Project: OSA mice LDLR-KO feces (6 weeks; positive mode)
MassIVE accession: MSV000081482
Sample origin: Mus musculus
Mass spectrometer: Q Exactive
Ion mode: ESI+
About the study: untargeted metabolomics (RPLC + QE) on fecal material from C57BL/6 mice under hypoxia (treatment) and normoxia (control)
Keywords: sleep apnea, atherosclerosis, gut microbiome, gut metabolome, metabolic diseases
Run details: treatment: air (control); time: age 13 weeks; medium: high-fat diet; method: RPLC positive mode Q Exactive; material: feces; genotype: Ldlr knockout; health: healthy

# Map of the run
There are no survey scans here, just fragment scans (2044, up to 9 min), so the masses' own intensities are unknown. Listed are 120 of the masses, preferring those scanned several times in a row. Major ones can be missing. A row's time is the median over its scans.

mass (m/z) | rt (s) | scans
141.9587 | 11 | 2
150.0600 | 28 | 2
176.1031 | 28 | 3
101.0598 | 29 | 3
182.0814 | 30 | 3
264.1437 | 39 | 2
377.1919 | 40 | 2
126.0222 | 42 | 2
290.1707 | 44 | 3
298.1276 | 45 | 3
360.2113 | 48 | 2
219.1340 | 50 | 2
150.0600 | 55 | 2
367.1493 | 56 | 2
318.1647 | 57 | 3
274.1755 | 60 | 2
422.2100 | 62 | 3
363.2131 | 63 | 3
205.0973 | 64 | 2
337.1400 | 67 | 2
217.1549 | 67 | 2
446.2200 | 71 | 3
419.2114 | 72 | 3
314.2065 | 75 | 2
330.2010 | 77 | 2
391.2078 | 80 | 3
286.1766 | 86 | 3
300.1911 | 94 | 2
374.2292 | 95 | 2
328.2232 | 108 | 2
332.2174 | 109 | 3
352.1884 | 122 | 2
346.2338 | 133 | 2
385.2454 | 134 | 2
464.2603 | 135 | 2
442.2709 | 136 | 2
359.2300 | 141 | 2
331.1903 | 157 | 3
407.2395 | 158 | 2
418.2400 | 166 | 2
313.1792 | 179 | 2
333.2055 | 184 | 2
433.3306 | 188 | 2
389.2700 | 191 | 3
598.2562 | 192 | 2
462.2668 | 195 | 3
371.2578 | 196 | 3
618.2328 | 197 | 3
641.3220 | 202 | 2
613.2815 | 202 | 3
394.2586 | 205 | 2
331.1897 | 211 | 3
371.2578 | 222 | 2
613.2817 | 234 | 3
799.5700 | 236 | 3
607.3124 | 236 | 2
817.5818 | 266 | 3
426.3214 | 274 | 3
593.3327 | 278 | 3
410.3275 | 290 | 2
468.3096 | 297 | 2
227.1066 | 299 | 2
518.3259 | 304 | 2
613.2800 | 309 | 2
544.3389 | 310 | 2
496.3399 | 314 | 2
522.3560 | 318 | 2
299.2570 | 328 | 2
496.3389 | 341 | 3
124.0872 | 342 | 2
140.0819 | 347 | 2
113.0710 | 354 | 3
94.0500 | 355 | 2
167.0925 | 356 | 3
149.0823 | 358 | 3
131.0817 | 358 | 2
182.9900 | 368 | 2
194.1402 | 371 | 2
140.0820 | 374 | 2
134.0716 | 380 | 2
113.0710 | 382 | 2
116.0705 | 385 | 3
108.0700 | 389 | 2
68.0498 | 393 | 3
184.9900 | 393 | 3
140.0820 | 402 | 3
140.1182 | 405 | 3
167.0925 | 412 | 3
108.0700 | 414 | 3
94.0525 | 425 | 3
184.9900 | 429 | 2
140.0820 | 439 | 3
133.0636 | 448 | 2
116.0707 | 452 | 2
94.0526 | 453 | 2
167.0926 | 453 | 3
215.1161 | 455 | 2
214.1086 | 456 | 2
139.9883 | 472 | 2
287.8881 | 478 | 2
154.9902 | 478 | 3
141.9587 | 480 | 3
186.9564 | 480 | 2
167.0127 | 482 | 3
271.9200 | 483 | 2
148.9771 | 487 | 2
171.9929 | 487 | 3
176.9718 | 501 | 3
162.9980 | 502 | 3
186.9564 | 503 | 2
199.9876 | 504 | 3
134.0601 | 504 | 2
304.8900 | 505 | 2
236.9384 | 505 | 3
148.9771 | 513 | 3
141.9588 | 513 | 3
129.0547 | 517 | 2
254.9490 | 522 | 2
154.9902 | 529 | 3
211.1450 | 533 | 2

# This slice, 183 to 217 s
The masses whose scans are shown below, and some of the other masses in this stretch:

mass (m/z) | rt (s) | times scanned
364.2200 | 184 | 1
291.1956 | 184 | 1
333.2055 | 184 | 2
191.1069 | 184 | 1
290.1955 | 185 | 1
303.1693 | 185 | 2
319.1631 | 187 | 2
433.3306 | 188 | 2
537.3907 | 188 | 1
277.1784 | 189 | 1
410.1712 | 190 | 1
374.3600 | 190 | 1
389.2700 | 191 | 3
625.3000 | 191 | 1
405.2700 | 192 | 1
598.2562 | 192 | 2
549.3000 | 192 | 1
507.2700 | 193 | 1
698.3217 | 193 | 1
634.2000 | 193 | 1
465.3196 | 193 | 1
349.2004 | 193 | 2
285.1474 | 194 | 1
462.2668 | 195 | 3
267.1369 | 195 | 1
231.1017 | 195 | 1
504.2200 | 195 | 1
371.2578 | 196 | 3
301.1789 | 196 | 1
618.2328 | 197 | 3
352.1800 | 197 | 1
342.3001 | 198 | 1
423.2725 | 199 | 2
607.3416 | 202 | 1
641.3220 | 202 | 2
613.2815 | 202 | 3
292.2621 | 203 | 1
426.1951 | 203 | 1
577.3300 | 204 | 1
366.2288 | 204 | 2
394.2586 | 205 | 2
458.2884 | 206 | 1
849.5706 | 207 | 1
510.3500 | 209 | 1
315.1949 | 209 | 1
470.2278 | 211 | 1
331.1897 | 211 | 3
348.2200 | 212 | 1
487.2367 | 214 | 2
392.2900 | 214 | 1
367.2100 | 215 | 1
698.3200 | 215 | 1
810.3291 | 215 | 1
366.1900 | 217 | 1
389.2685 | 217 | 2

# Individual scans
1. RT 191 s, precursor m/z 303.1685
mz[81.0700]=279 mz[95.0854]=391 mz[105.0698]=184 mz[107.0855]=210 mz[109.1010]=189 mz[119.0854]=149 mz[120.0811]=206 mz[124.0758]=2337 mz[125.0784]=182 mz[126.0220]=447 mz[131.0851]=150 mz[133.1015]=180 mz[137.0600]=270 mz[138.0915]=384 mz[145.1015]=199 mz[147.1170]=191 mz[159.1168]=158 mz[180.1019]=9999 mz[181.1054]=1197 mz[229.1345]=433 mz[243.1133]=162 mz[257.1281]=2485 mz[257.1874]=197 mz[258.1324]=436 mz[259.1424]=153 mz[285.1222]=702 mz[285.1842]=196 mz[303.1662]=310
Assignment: Mass differences fit C2H6O to 257.1281. Tentative composition C17H23N2O3+. A better scan would help confirm this. (p = 0.63)

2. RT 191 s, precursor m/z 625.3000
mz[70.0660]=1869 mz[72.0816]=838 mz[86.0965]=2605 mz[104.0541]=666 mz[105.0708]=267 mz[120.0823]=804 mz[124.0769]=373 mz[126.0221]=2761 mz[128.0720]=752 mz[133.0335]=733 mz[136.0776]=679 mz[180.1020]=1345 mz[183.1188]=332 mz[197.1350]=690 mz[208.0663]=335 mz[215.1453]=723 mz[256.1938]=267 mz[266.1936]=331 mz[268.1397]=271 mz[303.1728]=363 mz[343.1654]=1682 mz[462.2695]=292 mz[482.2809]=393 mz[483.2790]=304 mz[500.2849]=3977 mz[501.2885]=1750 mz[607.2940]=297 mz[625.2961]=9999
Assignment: Small ions: 124.0769 C7H10NO+, 105.0708 C8H9+, 86.0965 C5H12N+, 72.0816 C4H10N+, 70.0660 C4H8N+. Possible markers: 86.0965 (leucine or isoleucine immonium), 70.0660 (proline immonium). No formula scored well. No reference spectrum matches.

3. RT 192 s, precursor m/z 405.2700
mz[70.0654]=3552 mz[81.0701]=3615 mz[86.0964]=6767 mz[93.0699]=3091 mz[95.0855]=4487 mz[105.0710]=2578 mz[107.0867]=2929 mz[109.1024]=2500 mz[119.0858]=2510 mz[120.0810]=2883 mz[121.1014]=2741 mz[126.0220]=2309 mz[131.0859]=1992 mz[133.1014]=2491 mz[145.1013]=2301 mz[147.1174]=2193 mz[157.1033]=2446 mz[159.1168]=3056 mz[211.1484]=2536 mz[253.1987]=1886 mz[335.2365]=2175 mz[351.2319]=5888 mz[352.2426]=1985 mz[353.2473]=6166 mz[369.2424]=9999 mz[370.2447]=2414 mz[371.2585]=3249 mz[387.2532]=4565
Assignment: Small ions: 95.0855 C7H11+, 93.0699 C7H9+, 86.0964 C5H12N+, 81.0701 C6H9+, 70.0654 C4H8N+. Possible markers: 86.0964 (leucine or isoleucine immonium), 70.0654 (proline immonium). No formula scored well. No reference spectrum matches.

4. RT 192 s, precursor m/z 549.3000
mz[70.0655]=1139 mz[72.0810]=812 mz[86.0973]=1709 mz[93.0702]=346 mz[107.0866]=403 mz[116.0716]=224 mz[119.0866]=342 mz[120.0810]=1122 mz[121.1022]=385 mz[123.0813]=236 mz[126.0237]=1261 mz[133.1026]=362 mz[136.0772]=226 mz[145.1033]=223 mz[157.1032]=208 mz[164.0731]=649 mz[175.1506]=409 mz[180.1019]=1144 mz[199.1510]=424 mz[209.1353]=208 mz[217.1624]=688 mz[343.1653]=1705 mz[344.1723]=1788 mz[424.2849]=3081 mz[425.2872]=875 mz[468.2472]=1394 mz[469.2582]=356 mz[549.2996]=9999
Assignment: Small ions: 120.0810 C8H10N+, 107.0866 C8H11+, 86.0973 C5H12N+, 72.0810 C4H10N+, 70.0655 C4H8N+. Possible markers: 120.0810 (phenylalanine immonium), 86.0973 (leucine or isoleucine immonium), 70.0655 (proline immonium). Ranked ion formulas (unconfirmed): C29H45N2O6S+, score 0.13. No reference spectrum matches.

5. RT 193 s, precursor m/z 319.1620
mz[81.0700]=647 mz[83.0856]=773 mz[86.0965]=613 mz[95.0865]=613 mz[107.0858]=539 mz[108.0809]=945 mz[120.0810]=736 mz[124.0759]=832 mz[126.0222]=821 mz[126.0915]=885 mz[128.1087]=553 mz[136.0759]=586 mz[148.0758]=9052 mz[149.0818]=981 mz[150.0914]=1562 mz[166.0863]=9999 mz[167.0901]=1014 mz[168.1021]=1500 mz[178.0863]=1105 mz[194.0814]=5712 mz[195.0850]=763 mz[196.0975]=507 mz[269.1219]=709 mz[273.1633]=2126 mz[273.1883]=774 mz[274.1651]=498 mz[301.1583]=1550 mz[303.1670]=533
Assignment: Ion C17H23N2O4+, likely [M+H]+ of C17H22N2O4; structure open. (p = 0.80)

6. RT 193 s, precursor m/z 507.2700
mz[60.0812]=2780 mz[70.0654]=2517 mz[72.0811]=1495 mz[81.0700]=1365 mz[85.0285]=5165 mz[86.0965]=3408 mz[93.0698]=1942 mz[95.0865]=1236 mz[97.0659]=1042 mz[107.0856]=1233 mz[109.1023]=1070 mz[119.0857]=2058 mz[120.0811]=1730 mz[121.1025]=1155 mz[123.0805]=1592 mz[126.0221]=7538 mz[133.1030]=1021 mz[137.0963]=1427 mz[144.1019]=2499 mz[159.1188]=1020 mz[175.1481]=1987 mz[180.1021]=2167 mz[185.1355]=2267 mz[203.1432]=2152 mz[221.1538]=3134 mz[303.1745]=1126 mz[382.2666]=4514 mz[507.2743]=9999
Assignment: Ion C23H43N2O8S+, likely [M+H]+ of C23H42N2O8S; structure open. (p = 0.74).
Candidates for C23H42N2O8S [M+H]+, with the chance of each:
- C[N+](C)(C)CC(CC(=O)[O-])OC(=O)CCCCCCCC=CCCCC(=O)NCCS(=O)(=O)O (in silico) 0.11
- not listed 0.89

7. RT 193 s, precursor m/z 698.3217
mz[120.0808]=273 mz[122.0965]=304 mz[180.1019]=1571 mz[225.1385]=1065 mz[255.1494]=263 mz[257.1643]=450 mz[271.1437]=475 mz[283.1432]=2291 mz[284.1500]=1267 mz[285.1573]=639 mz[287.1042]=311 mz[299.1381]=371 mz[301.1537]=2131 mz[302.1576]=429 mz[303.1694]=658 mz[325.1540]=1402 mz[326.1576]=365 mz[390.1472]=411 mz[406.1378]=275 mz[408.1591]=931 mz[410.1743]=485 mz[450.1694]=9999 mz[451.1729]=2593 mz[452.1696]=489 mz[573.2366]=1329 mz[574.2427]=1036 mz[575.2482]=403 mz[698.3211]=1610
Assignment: Ion C35H48N5O8S+, likely [M+H]+ of C35H47N5O8S; structure open. (p = 0.85) Likely class: Tetrapyrroles and derivatives.

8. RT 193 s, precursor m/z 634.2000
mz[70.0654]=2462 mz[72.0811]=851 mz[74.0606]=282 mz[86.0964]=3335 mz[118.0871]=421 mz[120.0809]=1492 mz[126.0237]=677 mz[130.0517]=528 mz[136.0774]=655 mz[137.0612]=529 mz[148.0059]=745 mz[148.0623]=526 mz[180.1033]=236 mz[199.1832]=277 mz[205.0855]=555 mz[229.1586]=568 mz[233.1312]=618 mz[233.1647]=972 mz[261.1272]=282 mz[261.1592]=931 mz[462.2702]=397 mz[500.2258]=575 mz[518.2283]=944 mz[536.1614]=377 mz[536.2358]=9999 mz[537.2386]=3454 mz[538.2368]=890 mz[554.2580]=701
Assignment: Small ions: 120.0809 C8H10N+, 86.0964 C5H12N+, 72.0811 C4H10N+, 70.0654 C4H8N+. Possible markers: 86.0964 (leucine or isoleucine immonium), 70.0654 (proline immonium). No formula scored well. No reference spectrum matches.

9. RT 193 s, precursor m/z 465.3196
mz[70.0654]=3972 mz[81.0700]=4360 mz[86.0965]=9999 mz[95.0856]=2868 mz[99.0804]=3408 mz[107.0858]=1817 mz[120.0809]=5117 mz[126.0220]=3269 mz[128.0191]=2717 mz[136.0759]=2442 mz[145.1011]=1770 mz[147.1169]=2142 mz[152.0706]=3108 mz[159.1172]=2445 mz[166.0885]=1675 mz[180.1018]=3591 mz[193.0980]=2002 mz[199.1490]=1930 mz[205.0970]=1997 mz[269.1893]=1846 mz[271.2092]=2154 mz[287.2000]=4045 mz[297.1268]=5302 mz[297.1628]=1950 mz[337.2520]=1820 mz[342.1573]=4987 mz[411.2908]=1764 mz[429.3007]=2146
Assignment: Mass differences fit 2 H2O to 429.3007, 3 H2O to 411.2908. Small ions: 120.0809 C8H10N+, 95.0856 C7H11+, 86.0965 C5H12N+, 81.0700 C6H9+, 70.0654 C4H8N+. Possible markers: 120.0809 (phenylalanine immonium), 86.0965 (leucine or isoleucine immonium), 70.0654 (proline immonium). No formula scored well. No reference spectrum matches.

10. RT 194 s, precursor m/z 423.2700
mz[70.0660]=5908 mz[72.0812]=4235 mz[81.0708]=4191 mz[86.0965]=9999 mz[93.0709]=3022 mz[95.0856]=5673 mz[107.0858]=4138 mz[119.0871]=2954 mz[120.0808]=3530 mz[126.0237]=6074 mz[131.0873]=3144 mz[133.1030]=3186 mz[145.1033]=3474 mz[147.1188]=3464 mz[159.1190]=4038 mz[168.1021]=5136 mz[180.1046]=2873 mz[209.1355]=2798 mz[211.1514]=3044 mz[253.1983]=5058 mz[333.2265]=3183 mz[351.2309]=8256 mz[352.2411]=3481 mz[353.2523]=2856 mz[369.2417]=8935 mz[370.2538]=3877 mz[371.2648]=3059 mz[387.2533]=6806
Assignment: Small ions: 95.0856 C7H11+, 86.0965 C5H12N+, 81.0708 C6H9+, 72.0812 C4H10N+, 70.0660 C4H8N+. Possible markers: 86.0965 (leucine or isoleucine immonium), 70.0660 (proline immonium). No formula scored well. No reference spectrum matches.

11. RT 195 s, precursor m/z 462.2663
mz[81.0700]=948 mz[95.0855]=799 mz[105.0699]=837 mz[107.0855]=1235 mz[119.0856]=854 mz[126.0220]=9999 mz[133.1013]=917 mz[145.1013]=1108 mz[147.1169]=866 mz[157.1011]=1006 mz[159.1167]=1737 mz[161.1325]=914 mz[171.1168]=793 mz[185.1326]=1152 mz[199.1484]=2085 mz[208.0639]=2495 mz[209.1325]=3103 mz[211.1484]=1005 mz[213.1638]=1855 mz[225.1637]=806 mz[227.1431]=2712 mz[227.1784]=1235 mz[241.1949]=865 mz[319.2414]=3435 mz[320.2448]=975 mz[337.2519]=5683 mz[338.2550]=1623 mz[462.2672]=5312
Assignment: Tentative composition C26H40NO4S+. (p = 0.64)

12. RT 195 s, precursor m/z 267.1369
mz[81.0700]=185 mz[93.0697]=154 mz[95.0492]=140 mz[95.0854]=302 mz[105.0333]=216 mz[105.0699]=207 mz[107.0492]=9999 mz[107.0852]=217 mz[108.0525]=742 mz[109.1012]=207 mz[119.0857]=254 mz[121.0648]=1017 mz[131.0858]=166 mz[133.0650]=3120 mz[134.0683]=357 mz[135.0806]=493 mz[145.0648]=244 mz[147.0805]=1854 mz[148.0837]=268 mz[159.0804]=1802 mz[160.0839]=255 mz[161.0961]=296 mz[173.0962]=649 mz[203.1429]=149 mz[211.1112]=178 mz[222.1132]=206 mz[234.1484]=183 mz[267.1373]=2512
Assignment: Ion C18H19O2+, likely [M+H]+ of C18H18O2; structure open. (p = 0.78).
Candidates for C18H18O2 [M+H]+, with the chance of each:
- 4b,5,6,10b,11,12-hexahydrochrysene-2,8-diol, Oc1ccc2c(c1)CCC1c3ccc(O)cc3CCC21 0.08
- Oc1ccc2c(c1)CCC1(C2)Cc2ccc(O)cc2C1 0.05
- Oc1ccc2c(c1)CC1(CC2)Cc2ccc(O)cc2C1 0.04
- not listed 0.83

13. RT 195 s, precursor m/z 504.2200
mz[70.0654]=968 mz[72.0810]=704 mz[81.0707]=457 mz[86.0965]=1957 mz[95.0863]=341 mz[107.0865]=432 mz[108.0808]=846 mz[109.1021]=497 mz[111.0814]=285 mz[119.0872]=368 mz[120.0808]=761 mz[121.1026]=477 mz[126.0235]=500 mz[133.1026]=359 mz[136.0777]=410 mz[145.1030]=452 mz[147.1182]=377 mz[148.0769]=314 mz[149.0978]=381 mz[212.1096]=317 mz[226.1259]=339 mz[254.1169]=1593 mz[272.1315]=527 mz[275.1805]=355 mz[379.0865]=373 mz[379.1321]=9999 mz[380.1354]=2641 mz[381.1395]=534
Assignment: Small ions: 120.0808 C8H10N+, 108.0808 C7H10N+, 86.0965 C5H12N+, 72.0810 C4H10N+, 70.0654 C4H8N+. Possible markers: 86.0965 (leucine or isoleucine immonium). No formula scored well. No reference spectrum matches.

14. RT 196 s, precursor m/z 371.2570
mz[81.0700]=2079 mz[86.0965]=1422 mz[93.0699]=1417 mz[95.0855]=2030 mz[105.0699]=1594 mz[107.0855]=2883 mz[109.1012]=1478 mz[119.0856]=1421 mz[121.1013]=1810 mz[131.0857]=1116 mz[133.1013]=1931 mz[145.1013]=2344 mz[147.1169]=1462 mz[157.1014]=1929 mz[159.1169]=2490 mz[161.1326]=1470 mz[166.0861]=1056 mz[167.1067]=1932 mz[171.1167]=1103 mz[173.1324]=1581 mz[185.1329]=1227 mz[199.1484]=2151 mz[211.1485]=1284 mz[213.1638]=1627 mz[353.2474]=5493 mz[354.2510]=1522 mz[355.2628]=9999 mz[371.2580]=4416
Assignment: Mass differences fit H2O to 353.2474. Small ions: 159.1169 C12H15+, 145.1013 C11H13+, 107.0855 C8H11+, 95.0855 C7H11+, 81.0700 C6H9+. No formula scored well. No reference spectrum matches.

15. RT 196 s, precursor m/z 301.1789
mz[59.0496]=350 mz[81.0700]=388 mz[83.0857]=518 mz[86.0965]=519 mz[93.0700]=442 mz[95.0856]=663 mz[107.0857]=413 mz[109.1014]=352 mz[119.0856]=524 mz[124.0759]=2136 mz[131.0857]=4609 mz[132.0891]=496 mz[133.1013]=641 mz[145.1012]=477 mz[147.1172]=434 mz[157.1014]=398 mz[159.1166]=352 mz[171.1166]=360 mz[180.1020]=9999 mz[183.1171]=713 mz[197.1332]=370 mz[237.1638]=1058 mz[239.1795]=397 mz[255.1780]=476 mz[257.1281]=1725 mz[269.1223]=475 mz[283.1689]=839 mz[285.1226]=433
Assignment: Mass differences fit CH2O2 + H2O to 237.1638. Composition C19H25O3+; not identified further. Much of the strong signal is not assigned to this ion.

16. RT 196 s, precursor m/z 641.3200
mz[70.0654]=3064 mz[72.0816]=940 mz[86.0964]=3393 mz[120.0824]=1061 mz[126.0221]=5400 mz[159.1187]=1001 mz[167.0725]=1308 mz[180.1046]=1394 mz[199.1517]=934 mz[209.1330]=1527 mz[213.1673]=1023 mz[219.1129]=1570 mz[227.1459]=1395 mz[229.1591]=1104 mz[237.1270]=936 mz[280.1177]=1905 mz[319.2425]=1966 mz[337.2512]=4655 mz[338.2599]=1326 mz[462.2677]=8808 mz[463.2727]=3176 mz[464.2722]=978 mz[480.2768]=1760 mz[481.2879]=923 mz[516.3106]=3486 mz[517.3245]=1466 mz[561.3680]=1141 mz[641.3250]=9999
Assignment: Small ions: 86.0964 C5H12N+, 72.0816 C4H10N+, 70.0654 C4H8N+. Possible markers: 86.0964 (leucine or isoleucine immonium), 70.0654 (proline immonium). No formula scored well. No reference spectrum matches.

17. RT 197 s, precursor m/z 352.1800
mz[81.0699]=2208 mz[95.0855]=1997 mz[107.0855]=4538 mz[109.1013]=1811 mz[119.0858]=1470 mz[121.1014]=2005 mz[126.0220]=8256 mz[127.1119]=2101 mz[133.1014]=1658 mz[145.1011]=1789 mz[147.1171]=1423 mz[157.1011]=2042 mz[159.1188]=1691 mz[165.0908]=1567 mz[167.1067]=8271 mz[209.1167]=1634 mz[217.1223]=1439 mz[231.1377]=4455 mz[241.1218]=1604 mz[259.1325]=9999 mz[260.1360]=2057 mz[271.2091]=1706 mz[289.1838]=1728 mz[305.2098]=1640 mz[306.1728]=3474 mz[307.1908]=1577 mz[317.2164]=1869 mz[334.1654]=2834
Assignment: Mass differences fit CH2O2 to 306.1728. Ion C15H30NO6S+, likely [M+H]+ of C15H29NO6S; structure open. (p = 0.81).
Candidates for C15H29NO6S [M+H]+, with the chance of each:
- O=C(O)CCCCCCCCCCCC(=O)NCCS(=O)(=O)O (in silico) 0.16
- not listed 0.84

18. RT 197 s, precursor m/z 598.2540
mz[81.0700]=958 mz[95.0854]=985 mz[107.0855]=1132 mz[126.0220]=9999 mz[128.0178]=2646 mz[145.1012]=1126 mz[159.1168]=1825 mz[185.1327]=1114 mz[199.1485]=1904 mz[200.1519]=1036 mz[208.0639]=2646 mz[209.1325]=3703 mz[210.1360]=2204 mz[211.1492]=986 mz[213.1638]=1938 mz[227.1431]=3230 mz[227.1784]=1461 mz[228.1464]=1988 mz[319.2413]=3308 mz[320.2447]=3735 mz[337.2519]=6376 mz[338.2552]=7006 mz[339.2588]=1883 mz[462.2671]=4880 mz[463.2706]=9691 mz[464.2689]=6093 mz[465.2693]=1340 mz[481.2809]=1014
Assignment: Small ions: 159.1168 C12H15+, 145.1012 C11H13+, 107.0855 C8H11+, 95.0854 C7H11+, 81.0700 C6H9+. No formula scored well. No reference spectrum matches.

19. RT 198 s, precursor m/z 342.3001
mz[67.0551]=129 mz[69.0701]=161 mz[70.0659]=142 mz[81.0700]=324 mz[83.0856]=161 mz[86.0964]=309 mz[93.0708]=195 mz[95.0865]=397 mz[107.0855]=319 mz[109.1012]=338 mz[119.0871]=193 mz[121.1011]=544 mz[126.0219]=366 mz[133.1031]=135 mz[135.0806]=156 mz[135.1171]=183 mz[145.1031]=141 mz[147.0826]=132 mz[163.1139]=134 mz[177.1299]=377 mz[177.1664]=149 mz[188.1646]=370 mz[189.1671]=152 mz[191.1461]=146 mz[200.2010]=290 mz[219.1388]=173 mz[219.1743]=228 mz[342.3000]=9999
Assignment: Tentative composition C20H40NO3+. (p = 0.73)

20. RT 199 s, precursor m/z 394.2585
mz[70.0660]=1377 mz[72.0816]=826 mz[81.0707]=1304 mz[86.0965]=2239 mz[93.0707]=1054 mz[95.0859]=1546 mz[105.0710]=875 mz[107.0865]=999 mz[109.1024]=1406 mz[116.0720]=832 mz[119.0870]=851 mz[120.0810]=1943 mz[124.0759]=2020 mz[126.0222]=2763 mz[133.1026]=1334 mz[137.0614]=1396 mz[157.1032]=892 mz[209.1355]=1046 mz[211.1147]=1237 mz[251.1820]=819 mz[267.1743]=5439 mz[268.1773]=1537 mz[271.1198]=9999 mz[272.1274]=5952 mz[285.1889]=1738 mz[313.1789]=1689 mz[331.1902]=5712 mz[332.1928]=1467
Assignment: Tentative composition C22H36NO5+. Much of the strong signal is not assigned to this ion.

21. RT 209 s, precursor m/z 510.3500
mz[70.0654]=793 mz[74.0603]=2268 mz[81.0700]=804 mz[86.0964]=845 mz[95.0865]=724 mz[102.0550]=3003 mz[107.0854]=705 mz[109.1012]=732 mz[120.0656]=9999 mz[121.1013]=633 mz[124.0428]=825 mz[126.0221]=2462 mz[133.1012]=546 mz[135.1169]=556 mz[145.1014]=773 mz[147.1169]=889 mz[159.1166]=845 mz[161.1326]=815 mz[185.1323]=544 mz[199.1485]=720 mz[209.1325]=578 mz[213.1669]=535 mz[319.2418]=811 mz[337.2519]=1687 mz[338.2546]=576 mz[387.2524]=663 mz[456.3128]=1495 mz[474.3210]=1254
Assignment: Small ions: 147.1169 C11H15+, 120.0656 C4H10NO3+, 102.0550 C4H8NO2+, 86.0964 C5H12N+, 74.0603 C3H8NO+. No formula scored well. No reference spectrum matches.

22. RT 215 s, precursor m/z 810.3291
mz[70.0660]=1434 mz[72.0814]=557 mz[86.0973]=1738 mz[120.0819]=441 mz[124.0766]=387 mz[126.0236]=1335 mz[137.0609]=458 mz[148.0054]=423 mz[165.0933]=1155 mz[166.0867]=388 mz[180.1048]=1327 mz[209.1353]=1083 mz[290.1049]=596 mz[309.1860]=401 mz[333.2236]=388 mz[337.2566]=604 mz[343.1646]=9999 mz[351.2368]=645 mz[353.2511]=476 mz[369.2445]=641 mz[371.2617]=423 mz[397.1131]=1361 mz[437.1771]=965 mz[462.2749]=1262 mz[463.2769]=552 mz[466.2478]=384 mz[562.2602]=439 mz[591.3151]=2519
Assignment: Small ions: 86.0973 C5H12N+, 72.0814 C4H10N+, 70.0660 C4H8N+. Possible markers: 86.0973 (leucine or isoleucine immonium). No formula scored well. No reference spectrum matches.

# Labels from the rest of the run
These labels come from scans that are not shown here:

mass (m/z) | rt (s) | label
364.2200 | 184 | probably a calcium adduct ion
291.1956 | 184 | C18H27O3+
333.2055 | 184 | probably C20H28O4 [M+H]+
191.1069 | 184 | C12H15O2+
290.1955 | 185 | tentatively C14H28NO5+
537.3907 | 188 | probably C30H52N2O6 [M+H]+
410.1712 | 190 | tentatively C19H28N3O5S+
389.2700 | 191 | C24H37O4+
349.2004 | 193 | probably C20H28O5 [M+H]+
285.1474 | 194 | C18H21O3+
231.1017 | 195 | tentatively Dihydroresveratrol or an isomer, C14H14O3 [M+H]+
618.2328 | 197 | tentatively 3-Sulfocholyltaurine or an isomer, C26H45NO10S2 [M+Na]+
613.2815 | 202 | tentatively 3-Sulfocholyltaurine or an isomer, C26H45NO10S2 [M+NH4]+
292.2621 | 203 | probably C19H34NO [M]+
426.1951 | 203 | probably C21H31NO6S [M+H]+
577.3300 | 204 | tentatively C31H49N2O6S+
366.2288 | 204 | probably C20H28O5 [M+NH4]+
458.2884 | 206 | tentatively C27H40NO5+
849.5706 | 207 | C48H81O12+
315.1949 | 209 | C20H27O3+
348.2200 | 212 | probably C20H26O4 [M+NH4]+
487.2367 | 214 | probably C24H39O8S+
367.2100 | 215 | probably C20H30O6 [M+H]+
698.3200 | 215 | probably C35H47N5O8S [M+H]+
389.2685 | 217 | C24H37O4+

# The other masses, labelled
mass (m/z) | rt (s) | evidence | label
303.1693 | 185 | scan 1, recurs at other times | tentatively C17H23N2O3+ (perhaps background, or a peak's tail)
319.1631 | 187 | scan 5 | probably C17H22N2O4 [M+H]+
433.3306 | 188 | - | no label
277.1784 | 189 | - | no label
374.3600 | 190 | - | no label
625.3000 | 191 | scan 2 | no label
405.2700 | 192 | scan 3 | no label
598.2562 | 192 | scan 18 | no label
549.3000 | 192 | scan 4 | no label
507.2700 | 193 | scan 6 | probably C23H42N2O8S [M+H]+
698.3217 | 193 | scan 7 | probably C35H47N5O8S [M+H]+
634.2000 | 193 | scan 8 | no label
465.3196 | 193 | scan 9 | no label
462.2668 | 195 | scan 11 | tentatively C26H40NO4S+
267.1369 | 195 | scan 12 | probably C18H18O2 [M+H]+
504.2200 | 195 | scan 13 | no label
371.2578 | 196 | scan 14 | no label
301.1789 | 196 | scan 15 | probably C19H25O3+ (the spectrum may be mixed)
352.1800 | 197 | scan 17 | probably C15H29NO6S [M+H]+
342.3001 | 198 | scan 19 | tentatively C20H40NO3+
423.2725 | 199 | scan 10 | no label
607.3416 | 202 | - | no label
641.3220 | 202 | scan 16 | no label
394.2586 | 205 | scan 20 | tentatively C22H36NO5+ (the spectrum may be mixed)
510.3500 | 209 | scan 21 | no label
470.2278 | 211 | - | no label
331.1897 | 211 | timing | probably [M+H-2H2O]+ of the molecule that gives 367.2100 (C20H30O6)
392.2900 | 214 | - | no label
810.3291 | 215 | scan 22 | no label
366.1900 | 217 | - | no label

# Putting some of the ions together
- At 215 s, 2 masses probably come from one molecule, C20H30O6: 367.2100 [M+H]+ and 331.1897 [M+H-2H2O]+.